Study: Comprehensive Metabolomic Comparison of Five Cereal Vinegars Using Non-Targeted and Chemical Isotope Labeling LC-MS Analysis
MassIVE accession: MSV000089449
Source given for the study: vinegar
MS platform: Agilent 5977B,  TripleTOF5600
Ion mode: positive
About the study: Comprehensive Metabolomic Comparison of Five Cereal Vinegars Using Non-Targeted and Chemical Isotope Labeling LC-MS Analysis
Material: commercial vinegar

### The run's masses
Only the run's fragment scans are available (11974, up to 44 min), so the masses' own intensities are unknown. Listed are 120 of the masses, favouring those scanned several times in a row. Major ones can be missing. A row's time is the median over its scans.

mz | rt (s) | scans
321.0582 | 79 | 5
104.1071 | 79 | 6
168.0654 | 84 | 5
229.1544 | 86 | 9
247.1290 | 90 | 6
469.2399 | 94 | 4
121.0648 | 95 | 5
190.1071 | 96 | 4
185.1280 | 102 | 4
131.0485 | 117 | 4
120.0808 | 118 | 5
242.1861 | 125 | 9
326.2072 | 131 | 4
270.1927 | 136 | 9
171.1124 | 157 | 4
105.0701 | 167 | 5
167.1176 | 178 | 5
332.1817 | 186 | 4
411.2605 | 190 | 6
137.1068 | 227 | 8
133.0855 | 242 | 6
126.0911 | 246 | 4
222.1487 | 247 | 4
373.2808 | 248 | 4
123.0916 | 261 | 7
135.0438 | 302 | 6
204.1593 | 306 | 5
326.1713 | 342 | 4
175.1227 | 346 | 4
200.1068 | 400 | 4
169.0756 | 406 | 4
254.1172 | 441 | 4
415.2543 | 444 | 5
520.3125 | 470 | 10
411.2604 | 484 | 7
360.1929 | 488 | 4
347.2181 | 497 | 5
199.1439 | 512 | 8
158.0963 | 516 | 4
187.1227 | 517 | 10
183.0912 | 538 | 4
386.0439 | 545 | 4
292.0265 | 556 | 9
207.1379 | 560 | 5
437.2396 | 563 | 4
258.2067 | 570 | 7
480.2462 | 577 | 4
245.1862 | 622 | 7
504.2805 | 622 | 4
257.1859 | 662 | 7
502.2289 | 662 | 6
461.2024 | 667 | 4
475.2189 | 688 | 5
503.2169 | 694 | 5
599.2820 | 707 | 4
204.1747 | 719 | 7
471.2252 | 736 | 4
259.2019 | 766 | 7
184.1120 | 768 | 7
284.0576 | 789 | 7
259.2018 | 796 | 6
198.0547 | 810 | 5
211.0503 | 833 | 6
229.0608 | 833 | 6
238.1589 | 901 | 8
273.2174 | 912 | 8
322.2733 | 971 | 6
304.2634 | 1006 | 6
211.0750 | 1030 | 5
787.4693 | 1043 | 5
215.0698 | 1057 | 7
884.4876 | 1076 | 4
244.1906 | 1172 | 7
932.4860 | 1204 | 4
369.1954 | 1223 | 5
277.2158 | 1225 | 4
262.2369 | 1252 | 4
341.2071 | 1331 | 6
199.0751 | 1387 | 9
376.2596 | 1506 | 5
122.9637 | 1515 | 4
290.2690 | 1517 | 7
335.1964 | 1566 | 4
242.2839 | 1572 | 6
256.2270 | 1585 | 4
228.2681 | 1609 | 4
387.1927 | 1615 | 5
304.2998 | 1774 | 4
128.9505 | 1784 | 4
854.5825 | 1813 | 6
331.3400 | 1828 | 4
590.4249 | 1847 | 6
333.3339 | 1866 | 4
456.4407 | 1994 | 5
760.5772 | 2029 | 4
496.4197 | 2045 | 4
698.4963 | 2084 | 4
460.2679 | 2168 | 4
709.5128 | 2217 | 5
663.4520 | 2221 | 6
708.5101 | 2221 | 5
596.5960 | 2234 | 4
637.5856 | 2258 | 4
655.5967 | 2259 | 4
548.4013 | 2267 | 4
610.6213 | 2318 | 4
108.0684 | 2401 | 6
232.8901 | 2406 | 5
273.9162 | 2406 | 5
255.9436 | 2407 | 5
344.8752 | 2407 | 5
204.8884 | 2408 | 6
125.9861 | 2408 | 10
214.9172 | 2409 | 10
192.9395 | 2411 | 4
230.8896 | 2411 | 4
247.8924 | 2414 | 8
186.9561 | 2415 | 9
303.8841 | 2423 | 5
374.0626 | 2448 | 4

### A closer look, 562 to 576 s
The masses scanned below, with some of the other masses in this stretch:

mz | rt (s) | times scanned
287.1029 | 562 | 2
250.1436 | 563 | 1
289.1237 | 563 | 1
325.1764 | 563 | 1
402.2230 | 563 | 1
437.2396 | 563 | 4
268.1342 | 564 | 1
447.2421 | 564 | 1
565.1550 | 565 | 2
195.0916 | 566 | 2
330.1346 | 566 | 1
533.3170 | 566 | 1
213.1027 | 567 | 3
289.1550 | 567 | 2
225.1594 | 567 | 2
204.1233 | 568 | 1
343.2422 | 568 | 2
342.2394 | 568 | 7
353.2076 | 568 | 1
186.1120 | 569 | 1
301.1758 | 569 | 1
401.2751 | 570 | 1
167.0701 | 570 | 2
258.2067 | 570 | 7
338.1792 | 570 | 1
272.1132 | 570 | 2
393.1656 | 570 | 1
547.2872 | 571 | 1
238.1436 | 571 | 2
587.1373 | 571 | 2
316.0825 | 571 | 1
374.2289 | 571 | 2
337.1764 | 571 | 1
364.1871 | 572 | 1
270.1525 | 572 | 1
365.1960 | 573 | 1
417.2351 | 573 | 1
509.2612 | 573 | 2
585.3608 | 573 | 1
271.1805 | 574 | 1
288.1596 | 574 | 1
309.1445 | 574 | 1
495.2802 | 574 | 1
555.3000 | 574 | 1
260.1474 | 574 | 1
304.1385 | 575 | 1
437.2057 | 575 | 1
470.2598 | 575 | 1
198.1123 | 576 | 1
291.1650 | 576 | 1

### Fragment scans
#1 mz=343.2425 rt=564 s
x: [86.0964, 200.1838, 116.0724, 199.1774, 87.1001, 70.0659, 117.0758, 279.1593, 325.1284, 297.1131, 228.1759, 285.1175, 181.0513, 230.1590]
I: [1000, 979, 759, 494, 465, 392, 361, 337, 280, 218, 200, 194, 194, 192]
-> Tentative composition C17H32N3O4+. What was isolated is the M+1 isotope of that ion.

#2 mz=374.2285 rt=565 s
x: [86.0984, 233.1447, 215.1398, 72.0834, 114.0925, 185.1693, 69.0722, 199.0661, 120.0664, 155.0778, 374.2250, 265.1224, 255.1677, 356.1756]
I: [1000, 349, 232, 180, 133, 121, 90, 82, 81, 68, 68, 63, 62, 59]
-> C17H32N3O6+; most likely C17H31N3O6 as [M+H]+. No structure assigned. Much of the strong signal is not assigned to this ion.

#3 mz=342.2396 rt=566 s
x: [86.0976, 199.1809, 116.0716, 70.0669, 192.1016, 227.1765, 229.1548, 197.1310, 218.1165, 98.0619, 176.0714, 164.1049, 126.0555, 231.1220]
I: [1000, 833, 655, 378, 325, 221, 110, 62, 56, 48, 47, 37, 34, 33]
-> [M+H]+ of C17H31N3O4; a weak lead is Ile-Ile-Pro, CCC(C)C(N)C(=O)NC(C(=O)N1CCCC1C(=O)O)C(C)CC or something close to it. Estimated probability 0.52. Class: Carboxylic acids and derivatives.
Possible structures for C17H31N3O4 [M+H]+ (probability): Ile-Ile-Pro, CCC(C)C(N)C(=O)NC(C(=O)N1CCCC1C(=O)O)C(C)CC 0.12; Ile-Leu-Pro, CCC(C)C(N)C(=O)NC(CC(C)C)C(=O)N1CCCC1C(=O)O 0.08; Leu-Ile-Pro, CCC(C)C(NC(=O)C(N)CC(C)C)C(=O)N1CCCC1C(=O)O 0.05; Leu-Leu-Pro, CC(C)CC(N)C(=O)NC(CC(C)C)C(=O)N1CCCC1C(=O)O 0.05; other 0.70
Assigned peaks: m/z 229.1548 C11H21N2O3+; m/z 227.1765 C12H23N2O2+; m/z 199.1809 C11H23N2O+; m/z 176.0714 C10H10NO2+; m/z 116.0716 C5H10NO2+; m/z 86.0976 C5H12N+

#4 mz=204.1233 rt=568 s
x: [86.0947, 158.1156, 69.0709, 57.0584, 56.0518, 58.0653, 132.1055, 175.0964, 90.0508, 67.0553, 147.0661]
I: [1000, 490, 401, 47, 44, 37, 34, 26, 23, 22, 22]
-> Tentative composition C9H18NO4+. The call may need more than this one scan. Much of the strong signal is not assigned to this ion.

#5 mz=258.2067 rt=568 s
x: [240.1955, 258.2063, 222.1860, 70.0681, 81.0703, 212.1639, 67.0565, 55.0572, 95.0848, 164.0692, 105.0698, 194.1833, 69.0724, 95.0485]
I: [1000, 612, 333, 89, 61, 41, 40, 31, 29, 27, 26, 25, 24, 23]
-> C14H28NO3+; most likely C14H27NO3 as [M+H]+. No structure assigned. Estimated probability 0.97.
Possible structures for C14H27NO3 [M+H]+ (probability): CC1NC(CCCCCCCC(=O)O)CCC1O 0.46; other 0.54
Assigned peaks: m/z 258.2063 C14H28NO3+ (precursor); m/z 240.1955 C14H26NO2+ (loss of H2O); m/z 222.1860 C14H24NO+ (loss of 2 H2O); m/z 212.1639 C12H22NO2+ (loss of C2H6O); m/z 81.0703 C6H9+

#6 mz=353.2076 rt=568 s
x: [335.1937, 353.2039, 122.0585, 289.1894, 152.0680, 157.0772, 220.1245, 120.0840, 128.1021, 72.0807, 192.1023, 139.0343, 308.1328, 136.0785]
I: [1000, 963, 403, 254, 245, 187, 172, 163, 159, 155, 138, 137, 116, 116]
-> Fragments with one fitting formula: 72.0807 C4H10N+.

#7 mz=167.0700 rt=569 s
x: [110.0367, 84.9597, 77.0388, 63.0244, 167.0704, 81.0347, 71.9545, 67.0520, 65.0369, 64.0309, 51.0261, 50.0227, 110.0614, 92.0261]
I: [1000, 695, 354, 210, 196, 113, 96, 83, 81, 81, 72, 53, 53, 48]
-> C9H11O3+; most likely C9H10O3 as [M+H]+. No structure assigned. Estimated probability 0.97.
Possible structures for C9H10O3 [M+H]+ (probability): COc1ccc(C(C)=O)cc1O 0.10; Acetovanillone, COc1cc(C(C)=O)ccc1O 0.09; other 0.81
Assigned peaks: m/z 167.0704 C9H11O3+ (precursor); m/z 110.0367 C6H6O2+•; m/z 81.0347 C5H5O+ (loss of C4H6O2); m/z 77.0388 C6H5+ (loss of C3H6O3)

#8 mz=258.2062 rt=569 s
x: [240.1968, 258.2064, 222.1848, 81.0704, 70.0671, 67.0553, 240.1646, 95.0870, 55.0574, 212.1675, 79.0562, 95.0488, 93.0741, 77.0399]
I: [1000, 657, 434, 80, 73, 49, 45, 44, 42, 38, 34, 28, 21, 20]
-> C14H28NO3+; most likely C14H27NO3 as [M+H]+. No structure assigned. Estimated probability 0.96.
Possible structures for C14H27NO3 [M+H]+ (probability): CC1NC(CCCCCCCC(=O)O)CCC1O 0.46; other 0.54
Assigned peaks: m/z 258.2064 C14H28NO3+ (precursor); m/z 240.1968 C14H26NO2+ (loss of H2O); m/z 222.1848 C14H24NO+ (loss of 2 H2O); m/z 81.0704 C6H9+; m/z 67.0553 C5H7+

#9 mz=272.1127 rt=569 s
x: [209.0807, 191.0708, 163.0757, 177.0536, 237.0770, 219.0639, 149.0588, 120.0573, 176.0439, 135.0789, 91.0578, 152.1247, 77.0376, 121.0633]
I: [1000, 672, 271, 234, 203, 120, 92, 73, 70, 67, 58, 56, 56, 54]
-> C12H18NO6+; most likely C12H14O6 as [M+NH4]+. No structure assigned. Estimated probability 0.94.
Assigned peaks: m/z 237.0770 C12H13O5+ (loss of H2O + NH3); m/z 209.0807 C11H13O4+ (loss of CH5NO2); m/z 191.0708 C11H11O3+; m/z 177.0536 C10H9O3+; m/z 163.0757 C10H11O2+; m/z 149.0588 C9H9O2+; m/z 77.0376 C6H5+

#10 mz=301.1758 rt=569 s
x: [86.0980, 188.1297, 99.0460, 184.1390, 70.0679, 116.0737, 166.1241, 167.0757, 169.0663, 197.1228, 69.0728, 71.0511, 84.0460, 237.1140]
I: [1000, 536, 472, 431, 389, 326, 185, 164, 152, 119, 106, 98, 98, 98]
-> Fragments with one fitting formula: 166.1241 C10H16NO+.

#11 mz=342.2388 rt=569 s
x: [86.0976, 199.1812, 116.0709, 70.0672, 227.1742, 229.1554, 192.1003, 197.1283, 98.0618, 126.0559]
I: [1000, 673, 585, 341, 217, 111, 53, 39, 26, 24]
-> [M+H]+ of C17H31N3O4; a weak lead is Ile-Ile-Pro, CCC(C)C(N)C(=O)NC(C(=O)N1CCCC1C(=O)O)C(C)CC or something close to it. Estimated probability 0.52. Class: Carboxylic acids and derivatives.
Possible structures for C17H31N3O4 [M+H]+ (probability): Ile-Ile-Pro, CCC(C)C(N)C(=O)NC(C(=O)N1CCCC1C(=O)O)C(C)CC 0.13; Ile-Leu-Pro, CCC(C)C(N)C(=O)NC(CC(C)C)C(=O)N1CCCC1C(=O)O 0.08; Leu-Ile-Pro, CCC(C)C(NC(=O)C(N)CC(C)C)C(=O)N1CCCC1C(=O)O 0.05; Leu-Leu-Pro, CC(C)CC(N)C(=O)NC(CC(C)C)C(=O)N1CCCC1C(=O)O 0.05; other 0.69
Assigned peaks: m/z 229.1554 C11H21N2O3+; m/z 227.1742 C12H23N2O2+; m/z 199.1812 C11H23N2O+; m/z 116.0709 C5H10NO2+; m/z 86.0976 C5H12N+

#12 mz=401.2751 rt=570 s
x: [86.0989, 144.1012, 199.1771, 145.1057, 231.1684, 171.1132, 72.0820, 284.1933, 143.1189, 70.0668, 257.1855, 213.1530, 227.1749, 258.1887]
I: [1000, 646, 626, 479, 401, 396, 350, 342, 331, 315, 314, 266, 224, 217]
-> Fragments with one fitting formula: 143.1189 C7H15N2O+, 72.0820 C4H10N+.

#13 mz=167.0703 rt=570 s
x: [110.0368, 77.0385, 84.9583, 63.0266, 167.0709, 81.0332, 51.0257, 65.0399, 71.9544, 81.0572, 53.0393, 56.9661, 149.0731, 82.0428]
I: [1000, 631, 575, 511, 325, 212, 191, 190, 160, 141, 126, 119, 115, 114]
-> C9H11O3+; most likely C9H10O3 as [M+H]+. No structure assigned.

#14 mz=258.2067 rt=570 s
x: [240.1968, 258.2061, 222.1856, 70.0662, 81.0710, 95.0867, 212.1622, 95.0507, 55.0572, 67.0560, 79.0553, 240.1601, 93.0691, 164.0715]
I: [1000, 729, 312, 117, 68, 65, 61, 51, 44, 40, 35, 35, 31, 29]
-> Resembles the [M+H]+ spectrum of swainsonine (OC1CN2CCCC(O)C2C1O, m/z 174.1125); the precursor differs by +C6H12. (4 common, 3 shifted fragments) Formula C14H27NO3, [M+H]+. Treat the relationship as a lead only.
Assigned peaks: m/z 258.2061 C14H28NO3+ (precursor); m/z 240.1968 C14H26NO2+ (loss of H2O); m/z 222.1856 C14H24NO+ (loss of 2 H2O); m/z 93.0691 C7H9+; m/z 81.0710 C6H9+; m/z 79.0553 C6H7+; m/z 70.0662 C4H8N+

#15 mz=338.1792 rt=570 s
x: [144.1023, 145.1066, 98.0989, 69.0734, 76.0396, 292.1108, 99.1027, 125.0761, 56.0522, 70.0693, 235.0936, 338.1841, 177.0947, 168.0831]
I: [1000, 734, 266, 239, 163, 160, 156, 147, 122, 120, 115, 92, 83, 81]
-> Ion formula C17H25N2O5+; adduct and structure open. What was isolated is the M+1 isotope of that ion.

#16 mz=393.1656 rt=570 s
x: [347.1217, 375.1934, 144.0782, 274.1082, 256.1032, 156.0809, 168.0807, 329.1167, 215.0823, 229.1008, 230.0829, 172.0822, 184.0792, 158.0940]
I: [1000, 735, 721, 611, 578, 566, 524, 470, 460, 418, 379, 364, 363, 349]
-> Tentative composition C19H25N2O7+. Estimated probability 0.81.
Assigned peaks: m/z 274.1082 C15H16NO4+; m/z 230.0829 C13H12NO3+; m/z 229.1008 C18H13+; m/z 215.0823 C12H11N2O2+; m/z 168.0807 C12H10N+; m/z 156.0809 C11H10N+

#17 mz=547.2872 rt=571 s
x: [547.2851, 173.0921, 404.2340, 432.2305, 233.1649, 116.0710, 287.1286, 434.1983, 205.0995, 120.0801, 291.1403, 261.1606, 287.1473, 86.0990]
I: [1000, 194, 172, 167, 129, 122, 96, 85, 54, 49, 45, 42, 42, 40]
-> Tentative composition C26H39N6O7+. Estimated probability 0.64.
Possible structures for C26H38N6O7 [M+H]+ (probability): CC(C)CC(N)C(=O)NC(Cc1ccccc1)C(=O)NCC(=O)NC(CC(N)=O)C(=O)N1CCCC1C(=O)O (in silico) 0.11; other 0.89
Assigned peaks: m/z 547.2851 C26H39N6O7+ (precursor); m/z 434.1983 C24H26N4O4+•; m/z 404.2340 C25H30N3O2+; m/z 261.1606 C15H21N2O2+; m/z 233.1649 C14H21N2O+; m/z 173.0921 C7H13N2O3+; m/z 120.0801 C8H10N+; m/z 116.0710 C5H10NO2+

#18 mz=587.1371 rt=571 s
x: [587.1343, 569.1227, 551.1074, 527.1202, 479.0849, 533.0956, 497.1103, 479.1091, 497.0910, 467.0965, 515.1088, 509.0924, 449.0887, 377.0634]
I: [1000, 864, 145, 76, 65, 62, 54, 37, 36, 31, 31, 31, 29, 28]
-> Ion formula C26H28NaO14+; adduct and structure open.

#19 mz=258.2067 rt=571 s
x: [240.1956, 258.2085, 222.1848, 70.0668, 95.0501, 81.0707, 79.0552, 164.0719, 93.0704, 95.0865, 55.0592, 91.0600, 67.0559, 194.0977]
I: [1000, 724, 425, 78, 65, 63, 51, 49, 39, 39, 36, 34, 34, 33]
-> C14H28NO3+; most likely C14H27NO3 as [M+H]+. No structure assigned. Estimated probability 0.91.
Possible structures for C14H27NO3 [M+H]+ (probability): CC1NC(CCCCCCCC(=O)O)CCC1O 0.15; other 0.85
Assigned peaks: m/z 258.2085 C14H28NO3+ (precursor); m/z 240.1956 C14H26NO2+ (loss of H2O); m/z 222.1848 C14H24NO+ (loss of 2 H2O); m/z 95.0501 C6H7O+; m/z 81.0707 C6H9+; m/z 79.0552 C6H7+

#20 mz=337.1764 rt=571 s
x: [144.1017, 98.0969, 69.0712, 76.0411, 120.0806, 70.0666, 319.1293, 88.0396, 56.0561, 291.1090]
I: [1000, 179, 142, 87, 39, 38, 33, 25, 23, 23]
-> C17H25N2O5+; most likely C17H24N2O5 as [M+H]+. No structure assigned. Estimated probability 0.99. Class: Carboxylic acids and derivatives.
Possible structures for C17H24N2O5 [M+H]+ (probability): CCC(C)C(NCC(=O)O)C(=O)NC(Cc1ccccc1)C(=O)O (in silico) 0.16; other 0.84
Assigned peaks: m/z 144.1017 C7H14NO2+; m/z 98.0969 C6H12N+

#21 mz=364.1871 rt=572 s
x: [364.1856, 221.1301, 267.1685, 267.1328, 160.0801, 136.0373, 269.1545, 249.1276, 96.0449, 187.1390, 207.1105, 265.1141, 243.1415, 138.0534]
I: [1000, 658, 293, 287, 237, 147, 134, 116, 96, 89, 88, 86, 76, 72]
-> Unknown.

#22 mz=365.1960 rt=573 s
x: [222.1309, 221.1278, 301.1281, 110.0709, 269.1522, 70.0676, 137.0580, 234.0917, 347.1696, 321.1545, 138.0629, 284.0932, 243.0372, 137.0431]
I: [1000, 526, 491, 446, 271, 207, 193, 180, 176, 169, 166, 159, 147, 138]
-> Tentative composition C20H29O6+. The call may need more than this one scan. Much of the strong signal is not assigned to this ion.

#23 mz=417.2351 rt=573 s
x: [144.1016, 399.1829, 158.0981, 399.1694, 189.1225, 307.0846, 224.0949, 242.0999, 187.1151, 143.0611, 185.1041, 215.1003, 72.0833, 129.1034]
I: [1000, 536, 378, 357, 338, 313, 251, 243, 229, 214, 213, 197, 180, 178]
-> Fragments with one fitting formula: 129.1034 C6H13N2O+.

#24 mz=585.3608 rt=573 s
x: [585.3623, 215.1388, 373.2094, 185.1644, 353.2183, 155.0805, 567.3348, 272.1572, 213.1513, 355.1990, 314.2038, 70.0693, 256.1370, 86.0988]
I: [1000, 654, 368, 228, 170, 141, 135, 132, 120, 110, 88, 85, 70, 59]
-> C27H49N6O8+; most likely C27H48N6O8 as [M+H]+. No structure assigned. Estimated probability 0.93. Class: Polypeptides.
Assigned peaks: m/z 585.3623 C27H49N6O8+ (precursor); m/z 373.2094 C16H29N4O6+; m/z 355.1990 C16H27N4O5+; m/z 314.2038 C10H28N5O6+; m/z 272.1572 C7H22N5O6+; m/z 215.1388 C10H19N2O3+; m/z 213.1513 C15H19N+•; m/z 185.1644 C10H21N2O+; m/z 155.0805 C5H9N5O+•

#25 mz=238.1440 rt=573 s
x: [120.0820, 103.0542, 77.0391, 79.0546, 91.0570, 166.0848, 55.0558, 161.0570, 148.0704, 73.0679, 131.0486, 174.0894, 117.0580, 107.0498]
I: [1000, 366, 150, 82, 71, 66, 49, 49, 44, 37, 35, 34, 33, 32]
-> Ion formula C13H20NO3+; adduct and structure open. Estimated probability 1.00. Class: Carboxylic acids and derivatives.
Assigned peaks: m/z 120.0820 C8H10N+; m/z 103.0542 C8H7+; m/z 79.0546 C6H7+; m/z 77.0391 C6H5+

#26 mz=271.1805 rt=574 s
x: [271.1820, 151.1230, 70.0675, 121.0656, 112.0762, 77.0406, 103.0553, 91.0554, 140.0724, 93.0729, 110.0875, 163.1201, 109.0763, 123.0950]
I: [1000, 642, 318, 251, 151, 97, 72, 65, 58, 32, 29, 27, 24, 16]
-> Ion formula C17H23N2O+; adduct and structure open. Estimated probability 0.99.
Assigned peaks: m/z 271.1820 C17H23N2O+ (precursor); m/z 151.1230 C9H15N2+; m/z 121.0656 C8H9O+; m/z 112.0762 C6H10NO+; m/z 103.0553 C8H7+; m/z 91.0554 C7H7+

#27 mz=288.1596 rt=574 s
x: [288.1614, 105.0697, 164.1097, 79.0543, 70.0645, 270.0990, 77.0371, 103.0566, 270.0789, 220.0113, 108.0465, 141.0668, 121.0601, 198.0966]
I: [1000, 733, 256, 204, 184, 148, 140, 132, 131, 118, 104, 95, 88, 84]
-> C17H22NO3+; most likely C17H21NO3 as [M+H]+. No structure assigned.

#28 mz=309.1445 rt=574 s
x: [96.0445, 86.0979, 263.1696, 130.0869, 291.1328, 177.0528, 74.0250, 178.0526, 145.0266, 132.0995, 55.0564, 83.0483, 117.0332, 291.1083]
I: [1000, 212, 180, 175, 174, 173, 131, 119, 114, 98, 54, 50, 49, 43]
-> Tentative composition C15H21N2O5+. The call may need more than this one scan. Estimated probability 0.77.
Assigned peaks: m/z 291.1328 C15H19N2O4+ (loss of H2O); m/z 130.0869 C6H12NO2+; m/z 117.0332 C8H5O+; m/z 96.0445 C5H6NO+; m/z 83.0483 C5H7O+

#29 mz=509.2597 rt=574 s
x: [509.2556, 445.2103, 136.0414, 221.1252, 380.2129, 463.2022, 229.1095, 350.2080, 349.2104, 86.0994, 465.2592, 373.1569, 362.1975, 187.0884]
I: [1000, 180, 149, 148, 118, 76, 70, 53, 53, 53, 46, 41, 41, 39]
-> No annotation.

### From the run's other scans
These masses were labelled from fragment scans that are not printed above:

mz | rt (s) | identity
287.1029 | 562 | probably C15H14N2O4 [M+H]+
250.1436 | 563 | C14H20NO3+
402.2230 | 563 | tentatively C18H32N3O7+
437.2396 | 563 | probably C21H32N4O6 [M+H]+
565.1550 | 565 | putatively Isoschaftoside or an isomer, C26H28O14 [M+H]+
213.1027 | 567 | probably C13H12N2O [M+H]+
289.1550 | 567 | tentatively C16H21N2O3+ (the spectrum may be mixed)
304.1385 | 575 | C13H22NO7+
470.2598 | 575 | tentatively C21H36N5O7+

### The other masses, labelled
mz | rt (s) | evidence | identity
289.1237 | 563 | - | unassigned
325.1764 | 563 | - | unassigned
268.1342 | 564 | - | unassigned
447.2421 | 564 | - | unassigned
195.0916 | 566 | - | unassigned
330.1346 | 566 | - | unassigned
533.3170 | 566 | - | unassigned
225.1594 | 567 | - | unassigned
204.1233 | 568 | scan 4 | tentatively C9H18NO4+ (the spectrum may be mixed)
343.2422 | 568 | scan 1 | perhaps an isotope peak of C17H32N3O4+
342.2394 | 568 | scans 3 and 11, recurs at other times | tentatively Ile-Ile-Pro or an isomer, C17H31N3O4 [M+H]+ (perhaps background, or a peak's tail)
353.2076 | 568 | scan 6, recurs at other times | unassigned (perhaps background, or a peak's tail)
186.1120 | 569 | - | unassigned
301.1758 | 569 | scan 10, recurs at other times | unassigned (perhaps background, or a peak's tail)
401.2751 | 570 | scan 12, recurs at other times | unassigned (perhaps background, or a peak's tail)
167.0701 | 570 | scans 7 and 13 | probably C9H10O3 [M+H]+
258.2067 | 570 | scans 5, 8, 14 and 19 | probably C14H27NO3 [M+H]+
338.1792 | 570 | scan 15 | perhaps an isotope peak of C17H25N2O5+
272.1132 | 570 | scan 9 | probably C12H14O6 [M+NH4]+
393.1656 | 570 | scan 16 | tentatively C19H25N2O7+
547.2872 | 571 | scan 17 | tentatively C26H39N6O7+
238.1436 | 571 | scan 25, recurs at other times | C13H20NO3+ (perhaps background, or a peak's tail)
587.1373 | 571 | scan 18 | probably C26H28NaO14+
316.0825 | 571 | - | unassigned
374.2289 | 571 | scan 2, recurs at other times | probably C17H31N3O6 [M+H]+ (the spectrum may be mixed) (perhaps background, or a peak's tail)
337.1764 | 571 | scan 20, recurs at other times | probably C17H24N2O5 [M+H]+ (perhaps background, or a peak's tail)
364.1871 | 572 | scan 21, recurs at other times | unassigned (perhaps background, or a peak's tail)
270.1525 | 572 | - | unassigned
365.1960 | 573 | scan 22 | tentatively C20H29O6+ (the spectrum may be mixed)
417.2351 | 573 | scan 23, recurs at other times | unassigned (perhaps background, or a peak's tail)
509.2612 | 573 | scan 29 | unassigned
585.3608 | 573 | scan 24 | probably C27H48N6O8 [M+H]+
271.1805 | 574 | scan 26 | C17H23N2O+
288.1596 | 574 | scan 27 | probably C17H21NO3 [M+H]+
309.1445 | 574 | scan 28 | tentatively C15H21N2O5+
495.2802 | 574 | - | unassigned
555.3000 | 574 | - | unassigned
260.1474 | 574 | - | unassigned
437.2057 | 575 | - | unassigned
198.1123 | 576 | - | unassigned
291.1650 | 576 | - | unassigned